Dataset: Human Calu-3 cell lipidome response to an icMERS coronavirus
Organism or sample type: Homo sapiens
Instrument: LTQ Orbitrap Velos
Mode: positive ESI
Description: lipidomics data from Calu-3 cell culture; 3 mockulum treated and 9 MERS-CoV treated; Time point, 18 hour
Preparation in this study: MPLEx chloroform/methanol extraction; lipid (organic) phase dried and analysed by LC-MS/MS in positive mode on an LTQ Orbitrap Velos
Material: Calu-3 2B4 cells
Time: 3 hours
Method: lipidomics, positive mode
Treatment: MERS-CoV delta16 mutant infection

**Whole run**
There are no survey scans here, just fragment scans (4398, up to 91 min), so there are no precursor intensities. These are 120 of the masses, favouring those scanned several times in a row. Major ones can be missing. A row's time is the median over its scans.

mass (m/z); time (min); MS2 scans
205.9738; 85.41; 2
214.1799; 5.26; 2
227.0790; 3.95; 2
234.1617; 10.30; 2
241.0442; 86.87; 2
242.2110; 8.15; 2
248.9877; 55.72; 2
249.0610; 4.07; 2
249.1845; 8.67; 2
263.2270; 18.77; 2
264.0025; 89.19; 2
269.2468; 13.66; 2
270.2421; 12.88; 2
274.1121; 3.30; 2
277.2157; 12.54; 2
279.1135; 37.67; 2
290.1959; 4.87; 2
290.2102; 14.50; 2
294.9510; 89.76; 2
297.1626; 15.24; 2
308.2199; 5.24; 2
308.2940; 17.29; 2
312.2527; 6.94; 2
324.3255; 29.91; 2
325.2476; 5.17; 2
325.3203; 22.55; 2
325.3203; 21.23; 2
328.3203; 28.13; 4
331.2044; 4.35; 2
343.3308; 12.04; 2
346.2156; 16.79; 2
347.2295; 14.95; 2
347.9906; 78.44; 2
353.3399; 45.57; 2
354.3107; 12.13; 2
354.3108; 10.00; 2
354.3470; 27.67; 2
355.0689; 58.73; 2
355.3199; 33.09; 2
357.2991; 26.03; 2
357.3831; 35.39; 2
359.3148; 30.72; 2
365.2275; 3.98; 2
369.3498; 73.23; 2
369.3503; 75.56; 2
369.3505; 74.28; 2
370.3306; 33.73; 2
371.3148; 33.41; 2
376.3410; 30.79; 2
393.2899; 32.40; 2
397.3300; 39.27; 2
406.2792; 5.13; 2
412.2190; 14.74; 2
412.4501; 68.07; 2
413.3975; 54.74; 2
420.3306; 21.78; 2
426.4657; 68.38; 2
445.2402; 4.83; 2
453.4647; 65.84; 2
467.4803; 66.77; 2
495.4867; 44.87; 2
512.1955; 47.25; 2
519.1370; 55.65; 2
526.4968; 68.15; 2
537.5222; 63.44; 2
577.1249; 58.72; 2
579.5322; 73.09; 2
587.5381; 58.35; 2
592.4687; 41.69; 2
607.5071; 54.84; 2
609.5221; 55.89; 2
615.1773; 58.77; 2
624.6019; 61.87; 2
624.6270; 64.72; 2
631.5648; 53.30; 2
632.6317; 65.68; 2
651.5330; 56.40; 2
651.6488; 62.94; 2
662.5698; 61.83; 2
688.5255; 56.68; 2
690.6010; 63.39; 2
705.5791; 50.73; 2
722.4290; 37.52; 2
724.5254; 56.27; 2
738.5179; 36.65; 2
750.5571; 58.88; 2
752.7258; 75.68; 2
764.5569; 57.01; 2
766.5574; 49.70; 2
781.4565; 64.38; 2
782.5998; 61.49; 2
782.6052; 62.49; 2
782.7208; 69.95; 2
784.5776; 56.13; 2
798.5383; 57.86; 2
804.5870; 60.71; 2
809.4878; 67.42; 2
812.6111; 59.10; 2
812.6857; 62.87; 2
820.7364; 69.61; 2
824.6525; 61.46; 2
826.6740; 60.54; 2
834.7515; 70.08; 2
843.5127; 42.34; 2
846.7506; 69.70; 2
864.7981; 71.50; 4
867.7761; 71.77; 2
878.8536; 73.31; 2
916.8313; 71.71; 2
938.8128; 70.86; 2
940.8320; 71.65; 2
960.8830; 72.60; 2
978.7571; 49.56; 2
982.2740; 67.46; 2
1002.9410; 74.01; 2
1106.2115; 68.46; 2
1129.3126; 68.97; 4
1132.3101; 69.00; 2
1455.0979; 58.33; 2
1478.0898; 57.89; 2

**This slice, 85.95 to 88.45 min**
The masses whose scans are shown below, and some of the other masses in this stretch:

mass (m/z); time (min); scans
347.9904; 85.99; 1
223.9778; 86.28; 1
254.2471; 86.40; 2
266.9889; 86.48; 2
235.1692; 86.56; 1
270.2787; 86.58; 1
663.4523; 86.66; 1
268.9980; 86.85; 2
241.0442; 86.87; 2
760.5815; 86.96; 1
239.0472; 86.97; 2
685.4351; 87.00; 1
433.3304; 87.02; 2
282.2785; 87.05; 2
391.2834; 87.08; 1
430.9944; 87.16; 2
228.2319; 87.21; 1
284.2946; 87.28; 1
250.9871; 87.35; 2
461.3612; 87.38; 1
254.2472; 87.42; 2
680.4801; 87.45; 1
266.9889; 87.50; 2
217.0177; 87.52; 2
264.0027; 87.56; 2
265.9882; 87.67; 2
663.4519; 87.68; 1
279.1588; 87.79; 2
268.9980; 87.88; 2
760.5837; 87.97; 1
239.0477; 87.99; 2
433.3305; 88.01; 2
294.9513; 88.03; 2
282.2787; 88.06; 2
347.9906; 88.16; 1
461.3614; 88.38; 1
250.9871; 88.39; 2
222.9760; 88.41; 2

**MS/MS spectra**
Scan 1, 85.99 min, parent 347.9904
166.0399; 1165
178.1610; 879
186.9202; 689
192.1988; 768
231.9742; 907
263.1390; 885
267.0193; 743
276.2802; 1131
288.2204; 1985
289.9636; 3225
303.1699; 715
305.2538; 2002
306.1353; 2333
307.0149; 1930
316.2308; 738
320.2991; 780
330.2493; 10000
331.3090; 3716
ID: No annotation.

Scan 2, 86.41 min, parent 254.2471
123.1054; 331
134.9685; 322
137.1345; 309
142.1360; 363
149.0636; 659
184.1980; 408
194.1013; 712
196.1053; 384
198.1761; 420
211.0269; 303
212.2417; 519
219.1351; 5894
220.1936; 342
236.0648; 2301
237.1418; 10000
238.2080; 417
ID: The ion is C16H32NO+. A better scan would help confirm this. Some main peaks are unassigned, so the spectrum may be mixed.

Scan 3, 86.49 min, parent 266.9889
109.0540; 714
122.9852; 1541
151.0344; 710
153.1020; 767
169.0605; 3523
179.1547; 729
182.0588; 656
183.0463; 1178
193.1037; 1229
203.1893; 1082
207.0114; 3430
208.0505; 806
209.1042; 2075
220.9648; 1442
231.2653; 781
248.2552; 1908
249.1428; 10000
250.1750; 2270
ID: Reads as inorganic or metal-containing ion. A better scan would help confirm this. Confidence 0.78.

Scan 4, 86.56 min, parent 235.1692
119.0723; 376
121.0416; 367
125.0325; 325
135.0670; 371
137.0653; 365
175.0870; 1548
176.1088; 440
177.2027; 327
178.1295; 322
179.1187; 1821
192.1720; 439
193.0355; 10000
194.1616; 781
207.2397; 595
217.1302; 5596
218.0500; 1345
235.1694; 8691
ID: Ion formula probably C15H23O2+. A better scan would help confirm this. Some main peaks are unassigned, so the spectrum may be mixed.

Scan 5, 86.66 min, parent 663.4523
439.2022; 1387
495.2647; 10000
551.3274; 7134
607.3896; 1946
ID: Tentatively Tris(2,4-di-tert-butylphenyl)phosphate, CC(C)(C)c1ccc(OP(=O)(Oc2ccc(C(C)(C)C)cc2C(C)(C)C)Oc2ccc(C(C)(C)C)cc2C(C)(C)C)c(C(C)(C)C)c1 (C42H63O4P, [M+H]+). Confidence 0.54.
Chance of each structure for C42H63O4P [M+H]+:
0.54 Tris(2,4-di-tert-butylphenyl)phosphate, CC(C)(C)c1ccc(OP(=O)(Oc2ccc(C(C)(C)C)cc2C(C)(C)C)Oc2ccc(C(C)(C)C)cc2C(C)(C)C)c(C(C)(C)C)c1
0.04 tris(3,5-ditert-butylphenyl) phosphate, CC(C)(C)c1cc(OP(=O)(Oc2cc(C(C)(C)C)cc(C(C)(C)C)c2)Oc2cc(C(C)(C)C)cc(C(C)(C)C)c2)cc(C(C)(C)C)c1
0.42 something else
Assigned peaks:
m/z 439.2022 C26H32O4P+
m/z 495.2647 C30H40O4P+ (loss of C12H24)
m/z 551.3274 C34H48O4P+ (loss of C8H16)
m/z 607.3896 C38H56O4P+ (loss of C4H8)

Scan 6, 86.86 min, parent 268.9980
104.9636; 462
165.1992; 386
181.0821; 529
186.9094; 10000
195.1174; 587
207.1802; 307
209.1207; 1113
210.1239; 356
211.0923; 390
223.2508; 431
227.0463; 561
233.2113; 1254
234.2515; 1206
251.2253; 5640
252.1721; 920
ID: Reads as salt cluster ion (C6H9O6Na4+). A better scan would help confirm this. Confidence 0.95.

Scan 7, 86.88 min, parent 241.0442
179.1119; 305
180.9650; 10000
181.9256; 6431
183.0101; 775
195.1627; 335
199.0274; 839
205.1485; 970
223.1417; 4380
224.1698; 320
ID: Reads as inorganic or metal-containing ion. Confidence 0.80.

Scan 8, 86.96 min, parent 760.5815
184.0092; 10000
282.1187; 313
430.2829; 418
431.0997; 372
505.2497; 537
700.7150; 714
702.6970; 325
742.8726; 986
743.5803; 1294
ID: Ion formula probably C42H83NO8P+.

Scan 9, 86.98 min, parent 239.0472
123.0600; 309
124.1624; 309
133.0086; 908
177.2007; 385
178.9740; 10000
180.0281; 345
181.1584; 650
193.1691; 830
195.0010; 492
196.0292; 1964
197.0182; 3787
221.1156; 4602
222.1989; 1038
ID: Reads as inorganic or metal-containing ion. A better scan would help confirm this. Confidence 0.78.

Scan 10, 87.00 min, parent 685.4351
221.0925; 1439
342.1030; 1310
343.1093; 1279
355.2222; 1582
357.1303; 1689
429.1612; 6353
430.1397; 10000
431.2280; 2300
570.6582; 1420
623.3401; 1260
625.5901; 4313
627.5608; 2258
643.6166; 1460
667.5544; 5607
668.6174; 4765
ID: The ion is C42H63NaO4P+. This ion alone may not settle the call.

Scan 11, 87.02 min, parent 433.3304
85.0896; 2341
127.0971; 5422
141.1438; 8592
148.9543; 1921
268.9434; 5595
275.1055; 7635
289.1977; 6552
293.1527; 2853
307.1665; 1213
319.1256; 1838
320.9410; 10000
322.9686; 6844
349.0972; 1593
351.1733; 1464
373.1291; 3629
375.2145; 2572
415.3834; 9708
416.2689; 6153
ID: Ion formula probably C27H45O4+. A better scan would help confirm this. Some main peaks are unassigned, so the spectrum may be mixed.

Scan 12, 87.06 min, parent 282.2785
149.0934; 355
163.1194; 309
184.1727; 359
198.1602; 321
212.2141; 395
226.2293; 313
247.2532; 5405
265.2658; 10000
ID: Ion formula probably C18H36NO+. Some main peaks are unassigned, so the spectrum may be mixed.

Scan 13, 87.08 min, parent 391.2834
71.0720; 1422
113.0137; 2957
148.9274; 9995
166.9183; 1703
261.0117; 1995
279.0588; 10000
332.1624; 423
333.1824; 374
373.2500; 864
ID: Ion formula probably C24H39O4+. A better scan would help confirm this. Some main peaks are unassigned, so the spectrum may be mixed.

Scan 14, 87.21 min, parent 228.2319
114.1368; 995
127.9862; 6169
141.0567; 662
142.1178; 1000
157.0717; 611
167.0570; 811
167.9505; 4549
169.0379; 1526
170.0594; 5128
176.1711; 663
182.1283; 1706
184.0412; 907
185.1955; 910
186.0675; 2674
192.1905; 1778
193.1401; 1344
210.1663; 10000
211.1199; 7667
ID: Ion formula probably C14H30NO+. A better scan would help confirm this.

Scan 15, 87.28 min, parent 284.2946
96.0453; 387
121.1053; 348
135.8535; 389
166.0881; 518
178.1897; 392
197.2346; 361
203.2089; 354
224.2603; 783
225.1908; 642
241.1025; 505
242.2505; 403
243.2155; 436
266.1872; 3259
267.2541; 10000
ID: Ion formula probably C18H38NO+.

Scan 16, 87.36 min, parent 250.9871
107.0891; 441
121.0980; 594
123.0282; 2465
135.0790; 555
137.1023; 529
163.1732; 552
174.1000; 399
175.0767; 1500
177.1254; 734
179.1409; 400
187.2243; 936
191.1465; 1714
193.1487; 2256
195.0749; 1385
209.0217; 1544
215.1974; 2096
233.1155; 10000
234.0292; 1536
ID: Reads as inorganic or metal-containing ion. A better scan would help confirm this. Confidence 0.78.

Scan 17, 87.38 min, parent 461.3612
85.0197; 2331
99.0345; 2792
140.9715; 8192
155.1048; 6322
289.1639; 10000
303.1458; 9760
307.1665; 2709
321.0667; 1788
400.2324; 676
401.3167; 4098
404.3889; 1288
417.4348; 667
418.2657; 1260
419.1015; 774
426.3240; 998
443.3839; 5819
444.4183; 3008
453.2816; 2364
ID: Ion formula probably C29H49O4+. A better scan would help confirm this. Some main peaks are unassigned, so the spectrum may be mixed.

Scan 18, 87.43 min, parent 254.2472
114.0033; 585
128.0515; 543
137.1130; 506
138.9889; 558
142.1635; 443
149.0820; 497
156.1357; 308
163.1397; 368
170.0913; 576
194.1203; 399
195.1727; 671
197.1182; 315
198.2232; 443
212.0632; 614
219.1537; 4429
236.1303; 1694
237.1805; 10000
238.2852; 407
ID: Ion formula probably C16H32NO+. Some main peaks are unassigned, so the spectrum may be mixed.

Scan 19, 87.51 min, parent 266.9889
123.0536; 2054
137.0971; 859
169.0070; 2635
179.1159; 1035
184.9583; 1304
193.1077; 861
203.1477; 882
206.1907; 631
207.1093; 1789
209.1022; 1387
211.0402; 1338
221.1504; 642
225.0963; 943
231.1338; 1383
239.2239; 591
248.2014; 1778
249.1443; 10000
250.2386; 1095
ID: Reads as inorganic or metal-containing ion. A better scan would help confirm this. Confidence 0.78.

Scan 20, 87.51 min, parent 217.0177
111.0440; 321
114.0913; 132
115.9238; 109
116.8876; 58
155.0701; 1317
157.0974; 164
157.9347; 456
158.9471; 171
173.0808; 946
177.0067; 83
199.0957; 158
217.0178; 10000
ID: Small ions: 111.0440 C6H7O2+.

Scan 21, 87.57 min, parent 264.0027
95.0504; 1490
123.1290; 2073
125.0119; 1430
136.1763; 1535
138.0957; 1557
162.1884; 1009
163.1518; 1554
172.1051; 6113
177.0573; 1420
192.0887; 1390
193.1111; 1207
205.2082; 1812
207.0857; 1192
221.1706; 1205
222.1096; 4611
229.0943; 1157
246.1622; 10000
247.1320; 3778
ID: Reads as inorganic or metal-containing ion. A better scan would help confirm this. Confidence 0.78.

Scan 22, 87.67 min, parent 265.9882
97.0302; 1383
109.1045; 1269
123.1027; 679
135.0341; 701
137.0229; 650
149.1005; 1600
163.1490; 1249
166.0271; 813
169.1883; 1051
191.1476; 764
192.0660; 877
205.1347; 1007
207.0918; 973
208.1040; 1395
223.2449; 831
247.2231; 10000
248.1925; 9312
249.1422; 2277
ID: Reads as inorganic or metal-containing ion. A better scan would help confirm this. Confidence 0.78.

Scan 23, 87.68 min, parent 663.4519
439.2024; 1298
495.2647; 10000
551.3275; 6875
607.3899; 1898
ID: Tentatively Tris(2,4-di-tert-butylphenyl)phosphate, CC(C)(C)c1ccc(OP(=O)(Oc2ccc(C(C)(C)C)cc2C(C)(C)C)Oc2ccc(C(C)(C)C)cc2C(C)(C)C)c(C(C)(C)C)c1 (C42H63O4P, [M+H]+). Confidence 0.54. Class: Organic phosphoric acids and derivatives.
Chance of each structure for C42H63O4P [M+H]+:
0.54 Tris(2,4-di-tert-butylphenyl)phosphate, CC(C)(C)c1ccc(OP(=O)(Oc2ccc(C(C)(C)C)cc2C(C)(C)C)Oc2ccc(C(C)(C)C)cc2C(C)(C)C)c(C(C)(C)C)c1
0.04 tris(3,5-ditert-butylphenyl) phosphate, CC(C)(C)c1cc(OP(=O)(Oc2cc(C(C)(C)C)cc(C(C)(C)C)c2)Oc2cc(C(C)(C)C)cc(C(C)(C)C)c2)cc(C(C)(C)C)c1
0.42 something else
Assigned peaks:
m/z 439.2024 C26H32O4P+
m/z 495.2647 C30H40O4P+ (loss of C12H24)
m/z 551.3275 C34H48O4P+ (loss of C8H16)
m/z 607.3899 C38H56O4P+ (loss of C4H8)

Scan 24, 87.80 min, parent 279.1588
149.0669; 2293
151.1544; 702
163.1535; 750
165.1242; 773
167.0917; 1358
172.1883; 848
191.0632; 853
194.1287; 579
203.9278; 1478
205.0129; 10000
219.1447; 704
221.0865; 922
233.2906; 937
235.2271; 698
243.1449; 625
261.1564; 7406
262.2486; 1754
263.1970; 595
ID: The ion is C16H23O4+. A better scan would help confirm this. Some main peaks are unassigned, so the spectrum may be mixed.

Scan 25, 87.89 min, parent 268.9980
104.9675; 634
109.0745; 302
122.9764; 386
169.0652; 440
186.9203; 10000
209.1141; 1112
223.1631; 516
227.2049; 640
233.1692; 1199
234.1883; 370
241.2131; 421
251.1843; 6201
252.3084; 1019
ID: Reads as salt cluster ion (C6H9O6Na4+). A better scan would help confirm this. Confidence 0.95.

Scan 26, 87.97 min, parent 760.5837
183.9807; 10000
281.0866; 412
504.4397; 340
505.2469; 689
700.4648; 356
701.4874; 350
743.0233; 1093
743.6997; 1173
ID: Ion formula probably C42H83NO8P+. A better scan would help confirm this.

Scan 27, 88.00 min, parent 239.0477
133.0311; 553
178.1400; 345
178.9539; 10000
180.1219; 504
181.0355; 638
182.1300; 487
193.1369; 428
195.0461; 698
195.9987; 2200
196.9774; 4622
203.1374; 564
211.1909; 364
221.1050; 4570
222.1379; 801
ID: Reads as inorganic or metal-containing ion. A better scan would help confirm this. Confidence 0.78.

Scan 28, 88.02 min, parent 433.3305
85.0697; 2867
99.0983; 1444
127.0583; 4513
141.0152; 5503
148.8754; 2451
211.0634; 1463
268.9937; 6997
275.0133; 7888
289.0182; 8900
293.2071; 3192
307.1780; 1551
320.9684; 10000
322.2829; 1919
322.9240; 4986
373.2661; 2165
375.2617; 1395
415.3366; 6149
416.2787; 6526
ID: Ion formula probably C27H45O4+. A better scan would help confirm this. Some main peaks are unassigned, so the spectrum may be mixed.

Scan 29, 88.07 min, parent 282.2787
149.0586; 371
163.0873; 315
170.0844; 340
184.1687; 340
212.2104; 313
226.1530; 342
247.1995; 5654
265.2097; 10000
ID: Ion formula probably C18H36NO+. A better scan would help confirm this. Some main peaks are unassigned, so the spectrum may be mixed.

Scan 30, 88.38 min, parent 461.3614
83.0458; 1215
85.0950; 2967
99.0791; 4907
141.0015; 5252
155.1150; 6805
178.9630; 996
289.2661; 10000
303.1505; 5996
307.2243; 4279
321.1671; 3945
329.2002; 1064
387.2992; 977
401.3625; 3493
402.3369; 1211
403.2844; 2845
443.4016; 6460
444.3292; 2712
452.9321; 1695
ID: Ion formula probably C29H49O4+. A better scan would help confirm this. Some main peaks are unassigned, so the spectrum may be mixed.

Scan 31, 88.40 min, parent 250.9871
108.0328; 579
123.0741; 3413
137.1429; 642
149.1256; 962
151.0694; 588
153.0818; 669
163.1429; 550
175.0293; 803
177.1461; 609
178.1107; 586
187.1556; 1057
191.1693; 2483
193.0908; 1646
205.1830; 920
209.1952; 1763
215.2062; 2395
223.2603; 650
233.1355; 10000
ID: Reads as inorganic or metal-containing ion. A better scan would help confirm this. Confidence 0.78.

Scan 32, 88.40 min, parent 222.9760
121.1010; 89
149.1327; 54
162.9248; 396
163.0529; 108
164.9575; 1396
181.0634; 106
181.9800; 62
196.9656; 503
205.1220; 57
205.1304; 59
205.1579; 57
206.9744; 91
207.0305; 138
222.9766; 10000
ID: Reads as inorganic or metal-containing ion. Confidence 0.80.

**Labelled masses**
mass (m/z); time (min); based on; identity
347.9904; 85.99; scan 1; unlabelled
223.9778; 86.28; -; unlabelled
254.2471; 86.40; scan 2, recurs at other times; probably C16H32NO+ (the spectrum may be mixed) (perhaps background, or a peak's tail)
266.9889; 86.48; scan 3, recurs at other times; probably an inorganic or metal-containing ion (perhaps background, or a peak's tail)
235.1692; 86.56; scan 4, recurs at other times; tentatively C15H23O2+ (the spectrum may be mixed) (perhaps background, or a peak's tail)
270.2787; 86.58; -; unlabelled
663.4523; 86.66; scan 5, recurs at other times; tentatively Tris(2,4-di-tert-butylphenyl)phosphate, C42H63O4P [M+H]+, usually a lab contaminant (perhaps background, or a peak's tail)
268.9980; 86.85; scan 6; probably a salt cluster ion
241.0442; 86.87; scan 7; probably an inorganic or metal-containing ion
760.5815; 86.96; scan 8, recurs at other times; tentatively C42H83NO8P+ (perhaps background, or a peak's tail)
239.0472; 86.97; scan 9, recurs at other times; probably an inorganic or metal-containing ion (perhaps background, or a peak's tail)
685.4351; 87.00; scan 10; probably C42H63NaO4P+
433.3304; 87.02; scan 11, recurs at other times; tentatively C27H45O4+ (the spectrum may be mixed) (perhaps background, or a peak's tail)
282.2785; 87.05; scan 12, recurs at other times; tentatively C18H36NO+ (the spectrum may be mixed) (perhaps background, or a peak's tail)
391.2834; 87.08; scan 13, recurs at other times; tentatively C24H39O4+ (the spectrum may be mixed) (perhaps background, or a peak's tail)
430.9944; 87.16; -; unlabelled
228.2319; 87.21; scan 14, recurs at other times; tentatively C14H30NO+ (perhaps background, or a peak's tail)
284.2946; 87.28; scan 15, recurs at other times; tentatively C18H38NO+ (perhaps background, or a peak's tail)
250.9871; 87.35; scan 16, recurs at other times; probably an inorganic or metal-containing ion (perhaps background, or a peak's tail)
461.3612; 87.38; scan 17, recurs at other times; tentatively C29H49O4+ (the spectrum may be mixed) (perhaps background, or a peak's tail)
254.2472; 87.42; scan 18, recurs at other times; tentatively C16H32NO+ (the spectrum may be mixed) (perhaps background, or a peak's tail)
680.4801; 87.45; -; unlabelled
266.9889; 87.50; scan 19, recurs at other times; probably an inorganic or metal-containing ion (perhaps background, or a peak's tail)
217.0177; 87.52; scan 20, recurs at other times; unlabelled (perhaps background, or a peak's tail)
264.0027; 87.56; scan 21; probably an inorganic or metal-containing ion
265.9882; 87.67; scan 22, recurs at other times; probably an inorganic or metal-containing ion (perhaps background, or a peak's tail)
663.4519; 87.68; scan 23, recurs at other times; tentatively Tris(2,4-di-tert-butylphenyl)phosphate, C42H63O4P [M+H]+, usually a lab contaminant (perhaps background, or a peak's tail)
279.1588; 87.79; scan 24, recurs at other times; probably C16H23O4+ (the spectrum may be mixed) (perhaps background, or a peak's tail)
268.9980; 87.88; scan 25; probably a salt cluster ion
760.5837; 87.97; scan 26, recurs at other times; tentatively C42H83NO8P+ (perhaps background, or a peak's tail)
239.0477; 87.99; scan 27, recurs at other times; probably an inorganic or metal-containing ion (perhaps background, or a peak's tail)
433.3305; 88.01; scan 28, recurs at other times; tentatively C27H45O4+ (the spectrum may be mixed) (perhaps background, or a peak's tail)
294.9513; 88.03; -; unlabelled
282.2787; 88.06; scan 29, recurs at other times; tentatively C18H36NO+ (the spectrum may be mixed) (perhaps background, or a peak's tail)
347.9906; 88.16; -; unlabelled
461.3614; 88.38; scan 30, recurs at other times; tentatively C29H49O4+ (the spectrum may be mixed) (perhaps background, or a peak's tail)
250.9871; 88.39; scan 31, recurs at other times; probably an inorganic or metal-containing ion (perhaps background, or a peak's tail)
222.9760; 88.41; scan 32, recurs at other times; probably an inorganic or metal-containing ion (perhaps background, or a peak's tail)